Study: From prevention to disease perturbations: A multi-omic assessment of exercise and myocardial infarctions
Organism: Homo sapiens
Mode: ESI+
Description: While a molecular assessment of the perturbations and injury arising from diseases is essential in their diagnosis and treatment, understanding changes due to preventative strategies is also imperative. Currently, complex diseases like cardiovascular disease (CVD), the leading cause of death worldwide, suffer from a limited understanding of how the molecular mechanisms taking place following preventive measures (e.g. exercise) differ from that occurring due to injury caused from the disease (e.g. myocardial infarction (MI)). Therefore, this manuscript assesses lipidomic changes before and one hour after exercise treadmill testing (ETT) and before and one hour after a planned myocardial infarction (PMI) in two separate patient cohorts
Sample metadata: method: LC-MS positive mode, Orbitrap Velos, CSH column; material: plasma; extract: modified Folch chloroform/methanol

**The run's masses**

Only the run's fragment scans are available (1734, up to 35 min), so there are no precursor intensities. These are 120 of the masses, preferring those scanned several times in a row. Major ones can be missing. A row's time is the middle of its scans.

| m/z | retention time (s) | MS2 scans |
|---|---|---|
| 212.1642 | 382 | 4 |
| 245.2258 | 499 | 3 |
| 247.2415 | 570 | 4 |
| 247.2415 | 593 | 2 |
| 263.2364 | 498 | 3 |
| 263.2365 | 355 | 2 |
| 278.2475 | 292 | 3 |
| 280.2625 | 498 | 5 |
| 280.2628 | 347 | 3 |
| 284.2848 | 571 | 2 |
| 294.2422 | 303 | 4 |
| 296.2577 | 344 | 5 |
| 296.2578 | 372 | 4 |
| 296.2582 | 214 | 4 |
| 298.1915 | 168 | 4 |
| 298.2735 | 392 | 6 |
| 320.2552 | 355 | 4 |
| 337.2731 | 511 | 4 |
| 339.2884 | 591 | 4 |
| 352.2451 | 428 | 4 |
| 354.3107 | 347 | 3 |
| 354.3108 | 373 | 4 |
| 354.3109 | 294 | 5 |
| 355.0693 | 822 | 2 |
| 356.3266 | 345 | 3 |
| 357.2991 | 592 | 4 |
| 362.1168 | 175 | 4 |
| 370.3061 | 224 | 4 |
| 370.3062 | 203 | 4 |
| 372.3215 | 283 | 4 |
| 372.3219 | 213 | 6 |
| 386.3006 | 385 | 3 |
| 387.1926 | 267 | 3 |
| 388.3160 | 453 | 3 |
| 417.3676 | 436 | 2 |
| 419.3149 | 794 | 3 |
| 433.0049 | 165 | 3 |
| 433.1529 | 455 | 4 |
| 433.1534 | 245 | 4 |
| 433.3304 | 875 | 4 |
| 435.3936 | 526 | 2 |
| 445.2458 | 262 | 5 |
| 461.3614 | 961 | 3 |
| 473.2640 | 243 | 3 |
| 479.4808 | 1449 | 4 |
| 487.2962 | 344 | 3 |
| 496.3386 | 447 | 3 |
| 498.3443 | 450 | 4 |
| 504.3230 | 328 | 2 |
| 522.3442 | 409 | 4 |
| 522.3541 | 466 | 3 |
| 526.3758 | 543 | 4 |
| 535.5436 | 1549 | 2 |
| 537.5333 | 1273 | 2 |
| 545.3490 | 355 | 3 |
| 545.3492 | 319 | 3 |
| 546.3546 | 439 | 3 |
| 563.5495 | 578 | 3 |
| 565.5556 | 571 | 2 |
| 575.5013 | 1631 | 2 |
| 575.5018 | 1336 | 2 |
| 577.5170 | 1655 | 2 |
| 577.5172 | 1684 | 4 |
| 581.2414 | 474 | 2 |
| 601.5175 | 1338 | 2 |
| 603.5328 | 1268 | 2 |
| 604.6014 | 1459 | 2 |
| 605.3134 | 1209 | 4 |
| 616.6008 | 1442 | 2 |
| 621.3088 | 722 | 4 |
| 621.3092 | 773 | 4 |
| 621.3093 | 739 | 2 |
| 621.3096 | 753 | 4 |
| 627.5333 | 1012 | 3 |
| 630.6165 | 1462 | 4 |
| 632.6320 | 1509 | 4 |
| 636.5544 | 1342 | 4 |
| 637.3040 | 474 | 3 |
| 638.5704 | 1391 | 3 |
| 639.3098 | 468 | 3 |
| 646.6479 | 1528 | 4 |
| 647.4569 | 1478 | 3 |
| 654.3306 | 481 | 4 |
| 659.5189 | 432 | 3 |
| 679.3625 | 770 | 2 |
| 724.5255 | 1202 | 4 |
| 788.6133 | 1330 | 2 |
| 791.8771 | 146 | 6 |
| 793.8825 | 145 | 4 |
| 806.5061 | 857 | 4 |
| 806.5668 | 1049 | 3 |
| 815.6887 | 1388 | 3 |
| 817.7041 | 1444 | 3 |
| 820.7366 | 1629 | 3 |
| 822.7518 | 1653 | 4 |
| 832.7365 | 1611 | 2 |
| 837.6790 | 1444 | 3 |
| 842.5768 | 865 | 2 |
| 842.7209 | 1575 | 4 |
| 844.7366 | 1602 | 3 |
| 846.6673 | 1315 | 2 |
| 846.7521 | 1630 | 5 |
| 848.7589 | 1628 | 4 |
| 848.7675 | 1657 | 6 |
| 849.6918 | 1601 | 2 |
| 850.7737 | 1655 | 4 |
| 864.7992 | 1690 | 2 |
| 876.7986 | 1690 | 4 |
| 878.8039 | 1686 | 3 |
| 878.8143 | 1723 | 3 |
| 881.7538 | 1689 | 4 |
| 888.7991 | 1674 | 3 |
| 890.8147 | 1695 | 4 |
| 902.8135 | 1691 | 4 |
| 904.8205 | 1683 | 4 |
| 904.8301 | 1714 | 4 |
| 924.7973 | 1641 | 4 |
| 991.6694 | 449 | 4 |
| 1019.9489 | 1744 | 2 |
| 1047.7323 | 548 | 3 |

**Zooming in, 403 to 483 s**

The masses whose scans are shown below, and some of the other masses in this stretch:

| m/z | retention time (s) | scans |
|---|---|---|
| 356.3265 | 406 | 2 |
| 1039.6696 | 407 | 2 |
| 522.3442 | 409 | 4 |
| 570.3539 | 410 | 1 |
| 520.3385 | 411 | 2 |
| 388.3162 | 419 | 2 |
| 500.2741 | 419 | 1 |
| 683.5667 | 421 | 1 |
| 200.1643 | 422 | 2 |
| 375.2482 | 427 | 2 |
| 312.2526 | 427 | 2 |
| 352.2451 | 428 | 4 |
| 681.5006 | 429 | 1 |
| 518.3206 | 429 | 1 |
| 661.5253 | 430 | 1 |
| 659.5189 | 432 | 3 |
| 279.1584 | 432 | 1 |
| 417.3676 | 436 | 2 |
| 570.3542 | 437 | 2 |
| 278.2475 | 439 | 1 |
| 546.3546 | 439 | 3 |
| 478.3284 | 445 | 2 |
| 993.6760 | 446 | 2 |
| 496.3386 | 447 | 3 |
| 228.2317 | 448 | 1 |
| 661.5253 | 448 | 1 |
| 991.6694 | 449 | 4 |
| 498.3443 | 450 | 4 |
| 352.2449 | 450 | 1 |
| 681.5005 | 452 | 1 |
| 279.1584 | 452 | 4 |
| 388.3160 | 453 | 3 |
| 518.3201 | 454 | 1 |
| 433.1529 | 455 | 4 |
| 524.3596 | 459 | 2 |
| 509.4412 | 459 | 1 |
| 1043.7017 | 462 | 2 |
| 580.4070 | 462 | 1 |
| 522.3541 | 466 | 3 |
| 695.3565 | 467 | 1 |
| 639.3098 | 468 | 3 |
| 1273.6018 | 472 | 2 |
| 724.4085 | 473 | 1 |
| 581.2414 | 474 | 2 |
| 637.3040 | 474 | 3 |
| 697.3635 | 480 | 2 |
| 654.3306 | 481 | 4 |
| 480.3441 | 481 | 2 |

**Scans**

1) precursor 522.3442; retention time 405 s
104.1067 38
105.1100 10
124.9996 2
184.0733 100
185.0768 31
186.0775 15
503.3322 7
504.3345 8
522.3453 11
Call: Tentatively the lipid LPC 18:2 (C26H50NO7P, [M+H]+). What was isolated is the M+2 isotope of that ion. (p = 0.53)

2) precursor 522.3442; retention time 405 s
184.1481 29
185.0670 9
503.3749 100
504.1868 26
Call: Ion formula probably C26H51NO7P+. What was isolated is the M+2 isotope of that ion.

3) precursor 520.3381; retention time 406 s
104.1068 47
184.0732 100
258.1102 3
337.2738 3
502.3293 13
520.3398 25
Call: Fragments are those of a lysophosphatidylcholine. Mass fits LPC 18:2, C26H50NO7P, as [M+H]+.
Assigned peaks: 104.1068 C5H14NO+; 184.0732 C5H15NO4P+; 502.3293 C26H49NO6P+ loss of H2O; 520.3398 precursor

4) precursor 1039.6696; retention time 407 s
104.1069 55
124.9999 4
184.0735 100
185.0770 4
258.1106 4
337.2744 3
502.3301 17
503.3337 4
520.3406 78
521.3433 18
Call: Comes out with scan 3, and together they fit one molecule, C26H50NO7P, as [M+H]+ there and [2M+H]+ here. So this ion is probably C52H101N2O14P2+.
Assigned peaks: 104.1069 C5H14NO+; 184.0735 C5H15NO4P+

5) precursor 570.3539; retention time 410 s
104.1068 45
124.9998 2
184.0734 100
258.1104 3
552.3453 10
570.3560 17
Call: Level 3: LPC 22:5 | C30H52NO7P | [M+H]+.
Assigned peaks: 104.1068 C5H14NO+; 184.0734 C5H15NO4P+; 552.3453 C30H51NO6P+ loss of H2O; 570.3560 precursor

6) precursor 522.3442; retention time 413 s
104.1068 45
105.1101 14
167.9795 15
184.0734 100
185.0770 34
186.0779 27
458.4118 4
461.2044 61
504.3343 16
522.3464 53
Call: Precursor loses H2O to 504.3343. Low-mass fragments fit 104.1068 C5H14NO+. Commonly read as 104.1068 (choline), though other structures fit. Formula: undetermined. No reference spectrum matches.

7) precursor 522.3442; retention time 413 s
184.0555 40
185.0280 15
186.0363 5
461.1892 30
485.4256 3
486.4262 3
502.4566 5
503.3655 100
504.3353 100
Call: Ion formula probably C26H51NO7P+. What was isolated is the M+2 isotope of that ion.

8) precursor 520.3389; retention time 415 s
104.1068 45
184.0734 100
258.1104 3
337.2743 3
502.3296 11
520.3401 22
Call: Fragments are those of a lysophosphatidylcholine. Mass fits LPC 18:2, C26H50NO7P, as [M+H]+.
Assigned peaks: 104.1068 C5H14NO+; 184.0734 C5H15NO4P+; 502.3296 C26H49NO6P+ loss of H2O; 520.3401 precursor

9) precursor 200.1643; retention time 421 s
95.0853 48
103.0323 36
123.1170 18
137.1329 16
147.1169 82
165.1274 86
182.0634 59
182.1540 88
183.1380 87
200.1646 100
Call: Composition C11H22NO2+; not identified further. (p = 0.97).
Assigned peaks: 95.0853 C7H11+ loss of C4H11NO2; 123.1170 C9H15+ loss of C2H7NO2; 137.1329 C10H17+ loss of CH5NO2; 147.1169 C11H15+ loss of 2 H2O + NH3; 165.1274 C11H17O+ loss of H2O + NH3; 182.1540 C11H20NO+ loss of H2O; 183.1380 C11H19O2+ loss of NH3; 200.1646 precursor

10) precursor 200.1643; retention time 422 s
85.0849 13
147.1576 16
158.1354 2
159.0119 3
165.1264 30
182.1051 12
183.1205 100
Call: Composition C11H22NO2+; not identified further. A better scan would help confirm this. Much of the strong signal is not assigned to this ion.

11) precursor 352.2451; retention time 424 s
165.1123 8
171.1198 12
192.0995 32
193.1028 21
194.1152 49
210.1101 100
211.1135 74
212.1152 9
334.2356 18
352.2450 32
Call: Precursor loses H2O to 334.2356. Low-mass fragments fit 165.1123 C7H17O4+. Formula: undetermined. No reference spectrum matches.

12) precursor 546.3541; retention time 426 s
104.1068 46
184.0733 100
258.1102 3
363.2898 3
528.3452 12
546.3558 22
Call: Level 3: LPC 20:3 | C28H52NO7P | [M+H]+.
Assigned peaks: 104.1068 C5H14NO+; 184.0733 C5H15NO4P+; 528.3452 C28H51NO6P+ loss of H2O; 546.3558 precursor

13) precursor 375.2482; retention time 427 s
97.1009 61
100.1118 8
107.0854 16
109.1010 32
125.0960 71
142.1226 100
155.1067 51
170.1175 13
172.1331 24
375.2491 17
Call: Formula C18H34N2O6 ([M+H]+), rings plus double bonds: 3. No structure assigned.
Assigned peaks: 97.1009 C7H13+; 100.1118 C6H14N+; 107.0854 C8H11+; 109.1010 C8H13+; 125.0960 C8H13O+; 142.1226 C8H16NO+; 155.1067 C9H15O2+; 170.1175 C9H16NO2+; 172.1331 C9H18NO2+; 375.2491 precursor

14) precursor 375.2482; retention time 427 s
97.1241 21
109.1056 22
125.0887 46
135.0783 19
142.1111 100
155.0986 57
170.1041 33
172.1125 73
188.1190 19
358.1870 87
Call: Low-mass fragments fit 172.1125 C12H14N+. Formula: undetermined. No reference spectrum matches.

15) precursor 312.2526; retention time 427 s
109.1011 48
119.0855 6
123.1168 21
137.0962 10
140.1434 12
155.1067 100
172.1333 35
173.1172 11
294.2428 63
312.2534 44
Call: Ion C18H34NO3+, likely [M+H]+ of C18H33NO3; structure open. (p = 0.85).
Assigned peaks: 109.1011 C8H13+; 119.0855 C9H11+; 123.1168 C9H15+ loss of C9H19NO3; 137.0962 C9H13O+ loss of C9H21NO2; 140.1434 C9H18N+ loss of C9H16O3; 155.1067 C9H15O2+ loss of C9H19NO; 172.1333 C9H18NO2+ loss of C9H16O; 173.1172 C9H17O3+ loss of C9H17N; 294.2428 C18H32NO2+ loss of H2O; 312.2534 precursor

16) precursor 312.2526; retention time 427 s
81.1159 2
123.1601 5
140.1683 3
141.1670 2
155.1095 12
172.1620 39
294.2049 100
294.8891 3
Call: Composition C18H34NO3+; not identified further. A better scan would help confirm this. Much of the strong signal is not assigned to this ion.

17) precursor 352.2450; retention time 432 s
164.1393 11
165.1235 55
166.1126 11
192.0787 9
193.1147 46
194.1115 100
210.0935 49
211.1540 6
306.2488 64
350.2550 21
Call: Low-mass fragments fit 165.1235 C6H17N2O3+, 164.1393 C6H18N3O2+. Formula: undetermined. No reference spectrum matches.

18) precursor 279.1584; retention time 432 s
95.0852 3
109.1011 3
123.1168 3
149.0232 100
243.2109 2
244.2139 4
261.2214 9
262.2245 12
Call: Ion C16H23O4+, likely [M+H]+ of C16H22O4; structure open. (p = 0.97). Likely class: Benzene and substituted derivatives.
Assigned peaks: 149.0232 C8H5O3+ loss of C8H18O

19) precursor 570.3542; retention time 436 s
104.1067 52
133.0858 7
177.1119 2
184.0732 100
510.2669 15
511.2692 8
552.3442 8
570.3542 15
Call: LPC 22:5, C30H52NO7P, [M+H]+; lysophosphatidylcholine by its class-specific fragments.
Assigned peaks: 104.1067 C5H14NO+; 184.0732 C5H15NO4P+; 552.3442 C30H51NO6P+ loss of H2O; 570.3542 precursor

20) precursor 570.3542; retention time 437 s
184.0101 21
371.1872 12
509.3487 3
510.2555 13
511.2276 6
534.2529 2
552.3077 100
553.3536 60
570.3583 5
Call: Composition C30H53NO7P+; not identified further. A better scan would help confirm this. Much of the strong signal is not assigned to this ion.

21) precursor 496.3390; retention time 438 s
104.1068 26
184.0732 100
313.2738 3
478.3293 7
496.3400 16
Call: LPC 16:0, C24H50NO7P, [M+H]+; lysophosphatidylcholine by its class-specific fragments.
Assigned peaks: 104.1068 C5H14NO+; 184.0732 C5H15NO4P+; 478.3293 C24H49NO6P+ loss of H2O; 496.3400 precursor

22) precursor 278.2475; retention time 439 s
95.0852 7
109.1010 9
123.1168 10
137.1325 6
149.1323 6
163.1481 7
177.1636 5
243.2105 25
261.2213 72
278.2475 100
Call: Composition C18H32NO+; not identified further. (p = 0.98).
Assigned peaks: 95.0852 C7H11+ loss of C11H21NO; 109.1010 C8H13+ loss of C10H19NO; 123.1168 C9H15+ loss of C9H17NO; 137.1325 C10H17+ loss of C8H15NO; 149.1323 C11H17+ loss of C7H15NO; 163.1481 C12H19+ loss of C6H13NO; 177.1636 C13H21+ loss of C5H11NO; 243.2105 C18H27+ loss of H2O + NH3; 261.2213 C18H29O+ loss of NH3; 278.2475 precursor

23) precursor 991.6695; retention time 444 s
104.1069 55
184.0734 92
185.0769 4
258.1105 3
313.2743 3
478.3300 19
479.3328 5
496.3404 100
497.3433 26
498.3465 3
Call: Appears at about the same time as scan 21, and together they fit one molecule, C24H50NO7P, as [M+H]+ there and [2M+H]+ here. That would make the ion C48H101N2O14P2+.
Assigned peaks: 104.1069 C5H14NO+; 184.0734 C5H15NO4P+

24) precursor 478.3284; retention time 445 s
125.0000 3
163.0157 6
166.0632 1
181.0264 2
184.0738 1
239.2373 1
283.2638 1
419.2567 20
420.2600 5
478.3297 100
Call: Composition C24H49NO6P+; not identified further. (p = 0.99). Likely class: Glycerophospholipids.
Assigned peaks: 125.0000 C2H6O4P+; 163.0157 C5H8O4P+; 181.0264 C5H10O5P+; 184.0738 C5H15NO4P+; 283.2638 C18H35O2+ loss of C6H14NO4P; 419.2567 C21H40O6P+ loss of C3H9N; 478.3297 precursor

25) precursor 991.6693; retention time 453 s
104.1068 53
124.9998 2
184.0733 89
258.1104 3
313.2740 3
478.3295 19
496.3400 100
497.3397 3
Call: This mass peaks at the same time as that of scan 21, and the two masses fit one molecule, C24H50NO7P, as [M+H]+ there and [2M+H]+ here. That would make the ion C48H101N2O14P2+.
Assigned peaks: 104.1068 C5H14NO+; 184.0733 C5H15NO4P+

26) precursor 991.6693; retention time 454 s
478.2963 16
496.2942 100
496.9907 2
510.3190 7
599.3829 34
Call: This mass peaks at the same time as that of scan 21, and the two masses fit one molecule, C24H50NO7P, as [M+H]+ there and [2M+H]+ here. So this ion is probably C48H101N2O14P2+.
Assigned peaks: 478.2963 C30H40NO4+; 496.2942 C23H48NO6P2+; 599.3829 C29H61O8P2+

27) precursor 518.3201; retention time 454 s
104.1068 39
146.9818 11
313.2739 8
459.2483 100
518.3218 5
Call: Probably LPC 16:0, C24H50NO7P, as [M+Na]+. (p = 0.73).
Assigned peaks: 104.1068 C5H14NO+; 146.9818 C2H5NaO4P+; 313.2739 C19H37O3+; 459.2483 C21H41NaO7P+ loss of C3H9N; 518.3218 precursor

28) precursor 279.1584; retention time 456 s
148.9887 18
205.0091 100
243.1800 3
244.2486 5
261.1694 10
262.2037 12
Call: Composition C16H23O4+; not identified further. A better scan would help confirm this. Much of the strong signal is not assigned to this ion.

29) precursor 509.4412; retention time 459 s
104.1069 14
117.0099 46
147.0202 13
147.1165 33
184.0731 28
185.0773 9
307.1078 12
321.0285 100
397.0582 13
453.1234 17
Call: Low-mass fragments fit 147.1165 C11H15+, 104.1069 C5H14NO+. Formula: undetermined. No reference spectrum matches.

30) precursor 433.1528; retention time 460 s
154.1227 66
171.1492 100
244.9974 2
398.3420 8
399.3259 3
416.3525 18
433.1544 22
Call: Low-mass fragments fit 171.1492 C9H19N2O+, 154.1227 C9H16NO+. Formula candidates: C20H25N4O5S+ 0.44; C23H22ClN6O+ 0.11. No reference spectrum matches.

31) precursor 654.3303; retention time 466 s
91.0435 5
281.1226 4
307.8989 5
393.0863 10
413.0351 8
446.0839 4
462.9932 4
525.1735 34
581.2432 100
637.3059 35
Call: Ion formula probably C33H54NO8P2+. This spectrum alone may not be enough to confirm it. (p = 0.66).
Chance of each structure for C33H50O8P2 [M+NH4]+: CC(C)(C)c1ccc(OP2(=O)OCC3(CO2)COP(=O)(Oc2ccc(C(C)(C)C)cc2C(C)(C)C)OC3)c(C(C)(C)C)c1 (34%); not listed (66%)
Assigned peaks: 393.0863 C15H23O8P2+; 581.2432 C29H43O8P2+ loss of C4H11N; 637.3059 C33H51O8P2+ loss of NH3

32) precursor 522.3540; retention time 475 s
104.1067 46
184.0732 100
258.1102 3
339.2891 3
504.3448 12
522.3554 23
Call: [M+H]+ of LPC 18:1, C26H52NO7P (rule-based lipid annotation).
Assigned peaks: 104.1067 C5H14NO+; 184.0732 C5H15NO4P+; 504.3448 C26H51NO6P+ loss of H2O; 522.3554 precursor

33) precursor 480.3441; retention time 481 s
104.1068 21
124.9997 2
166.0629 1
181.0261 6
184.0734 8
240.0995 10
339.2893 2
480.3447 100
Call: Ion C24H51NO6P+, likely [M+H]+ of C24H50NO6P; structure open. (p = 0.96). Likely class: Glycerophospholipids.
Assigned peaks: 104.1068 C5H14NO+; 124.9997 C2H6O4P+; 166.0629 C5H13NO3P+; 181.0261 C5H10O5P+; 184.0734 C5H15NO4P+; 240.0995 C8H19NO5P+; 339.2893 C21H39O3+; 480.3447 precursor

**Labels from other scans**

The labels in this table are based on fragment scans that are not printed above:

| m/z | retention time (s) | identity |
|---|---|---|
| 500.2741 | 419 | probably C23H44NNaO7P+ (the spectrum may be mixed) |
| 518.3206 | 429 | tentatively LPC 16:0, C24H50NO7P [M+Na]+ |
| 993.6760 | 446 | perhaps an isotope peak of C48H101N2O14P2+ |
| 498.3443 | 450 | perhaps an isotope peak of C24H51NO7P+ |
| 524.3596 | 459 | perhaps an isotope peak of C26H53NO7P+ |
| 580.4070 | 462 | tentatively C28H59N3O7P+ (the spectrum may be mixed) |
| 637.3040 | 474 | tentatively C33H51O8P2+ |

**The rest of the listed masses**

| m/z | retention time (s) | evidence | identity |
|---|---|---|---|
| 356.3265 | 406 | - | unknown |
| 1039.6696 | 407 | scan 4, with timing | probably [2M+H]+ of the molecule that gives 520.3385 (LPC 18:2) |
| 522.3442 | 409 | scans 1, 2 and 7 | perhaps an isotope peak of C26H51NO7P+ |
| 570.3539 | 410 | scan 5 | LPC 22:5, C30H52NO7P [M+H]+ |
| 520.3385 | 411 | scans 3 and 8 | LPC 18:2, C26H50NO7P [M+H]+ |
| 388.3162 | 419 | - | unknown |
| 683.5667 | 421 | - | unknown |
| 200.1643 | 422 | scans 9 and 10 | C11H22NO2+ |
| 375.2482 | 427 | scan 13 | probably C18H34N2O6 [M+H]+ |
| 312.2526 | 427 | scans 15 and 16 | probably C18H33NO3 [M+H]+ |
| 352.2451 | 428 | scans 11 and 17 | unknown |
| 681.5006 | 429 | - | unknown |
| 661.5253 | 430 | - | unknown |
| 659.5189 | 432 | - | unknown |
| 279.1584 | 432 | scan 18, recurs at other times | probably C16H22O4 [M+H]+ (perhaps background, or a peak's tail) |
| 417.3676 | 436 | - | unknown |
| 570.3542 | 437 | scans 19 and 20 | LPC 22:5, C30H52NO7P [M+H]+ |
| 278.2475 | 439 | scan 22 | C18H32NO+ |
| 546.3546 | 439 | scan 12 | LPC 20:3, C28H52NO7P [M+H]+ |
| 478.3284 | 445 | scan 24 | C24H49NO6P+ |
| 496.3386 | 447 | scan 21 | LPC 16:0, C24H50NO7P [M+H]+ |
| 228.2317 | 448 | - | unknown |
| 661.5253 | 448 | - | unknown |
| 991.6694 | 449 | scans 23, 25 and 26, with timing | probably [2M+H]+ of the molecule that gives 496.3386 (LPC 16:0) |
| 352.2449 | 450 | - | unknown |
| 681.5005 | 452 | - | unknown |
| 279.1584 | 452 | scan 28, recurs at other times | probably C16H23O4+ (the spectrum may be mixed) (perhaps background, or a peak's tail) |
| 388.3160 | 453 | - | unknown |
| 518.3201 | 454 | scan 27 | likely LPC 16:0, C24H50NO7P [M+Na]+ |
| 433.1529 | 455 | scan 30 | unknown |
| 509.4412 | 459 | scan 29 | unknown |
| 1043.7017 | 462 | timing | probably [2M+H]+ of the molecule that gives 522.3541 (LPC 18:1) |
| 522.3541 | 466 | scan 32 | LPC 18:1, C26H52NO7P [M+H]+ |
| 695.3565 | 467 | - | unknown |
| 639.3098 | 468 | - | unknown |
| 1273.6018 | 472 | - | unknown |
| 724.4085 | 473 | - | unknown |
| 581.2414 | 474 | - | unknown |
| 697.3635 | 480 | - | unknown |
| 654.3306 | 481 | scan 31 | tentatively C33H54NO8P2+ |
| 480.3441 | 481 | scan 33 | probably C24H50NO6P [M+H]+ |

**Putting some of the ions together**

- At 411 s, 2 masses probably come from one molecule, LPC 18:2 (C26H50NO7P): 520.3385 [M+H]+ and 1039.6696 [2M+H]+.
- At 447 s, 2 masses probably come from one molecule, LPC 16:0 (C24H50NO7P): 496.3386 [M+H]+ and 991.6694 [2M+H]+.
- At 466 s, 2 masses probably come from one molecule, LPC 18:1 (C26H52NO7P): 522.3541 [M+H]+ and 1043.7017 [2M+H]+.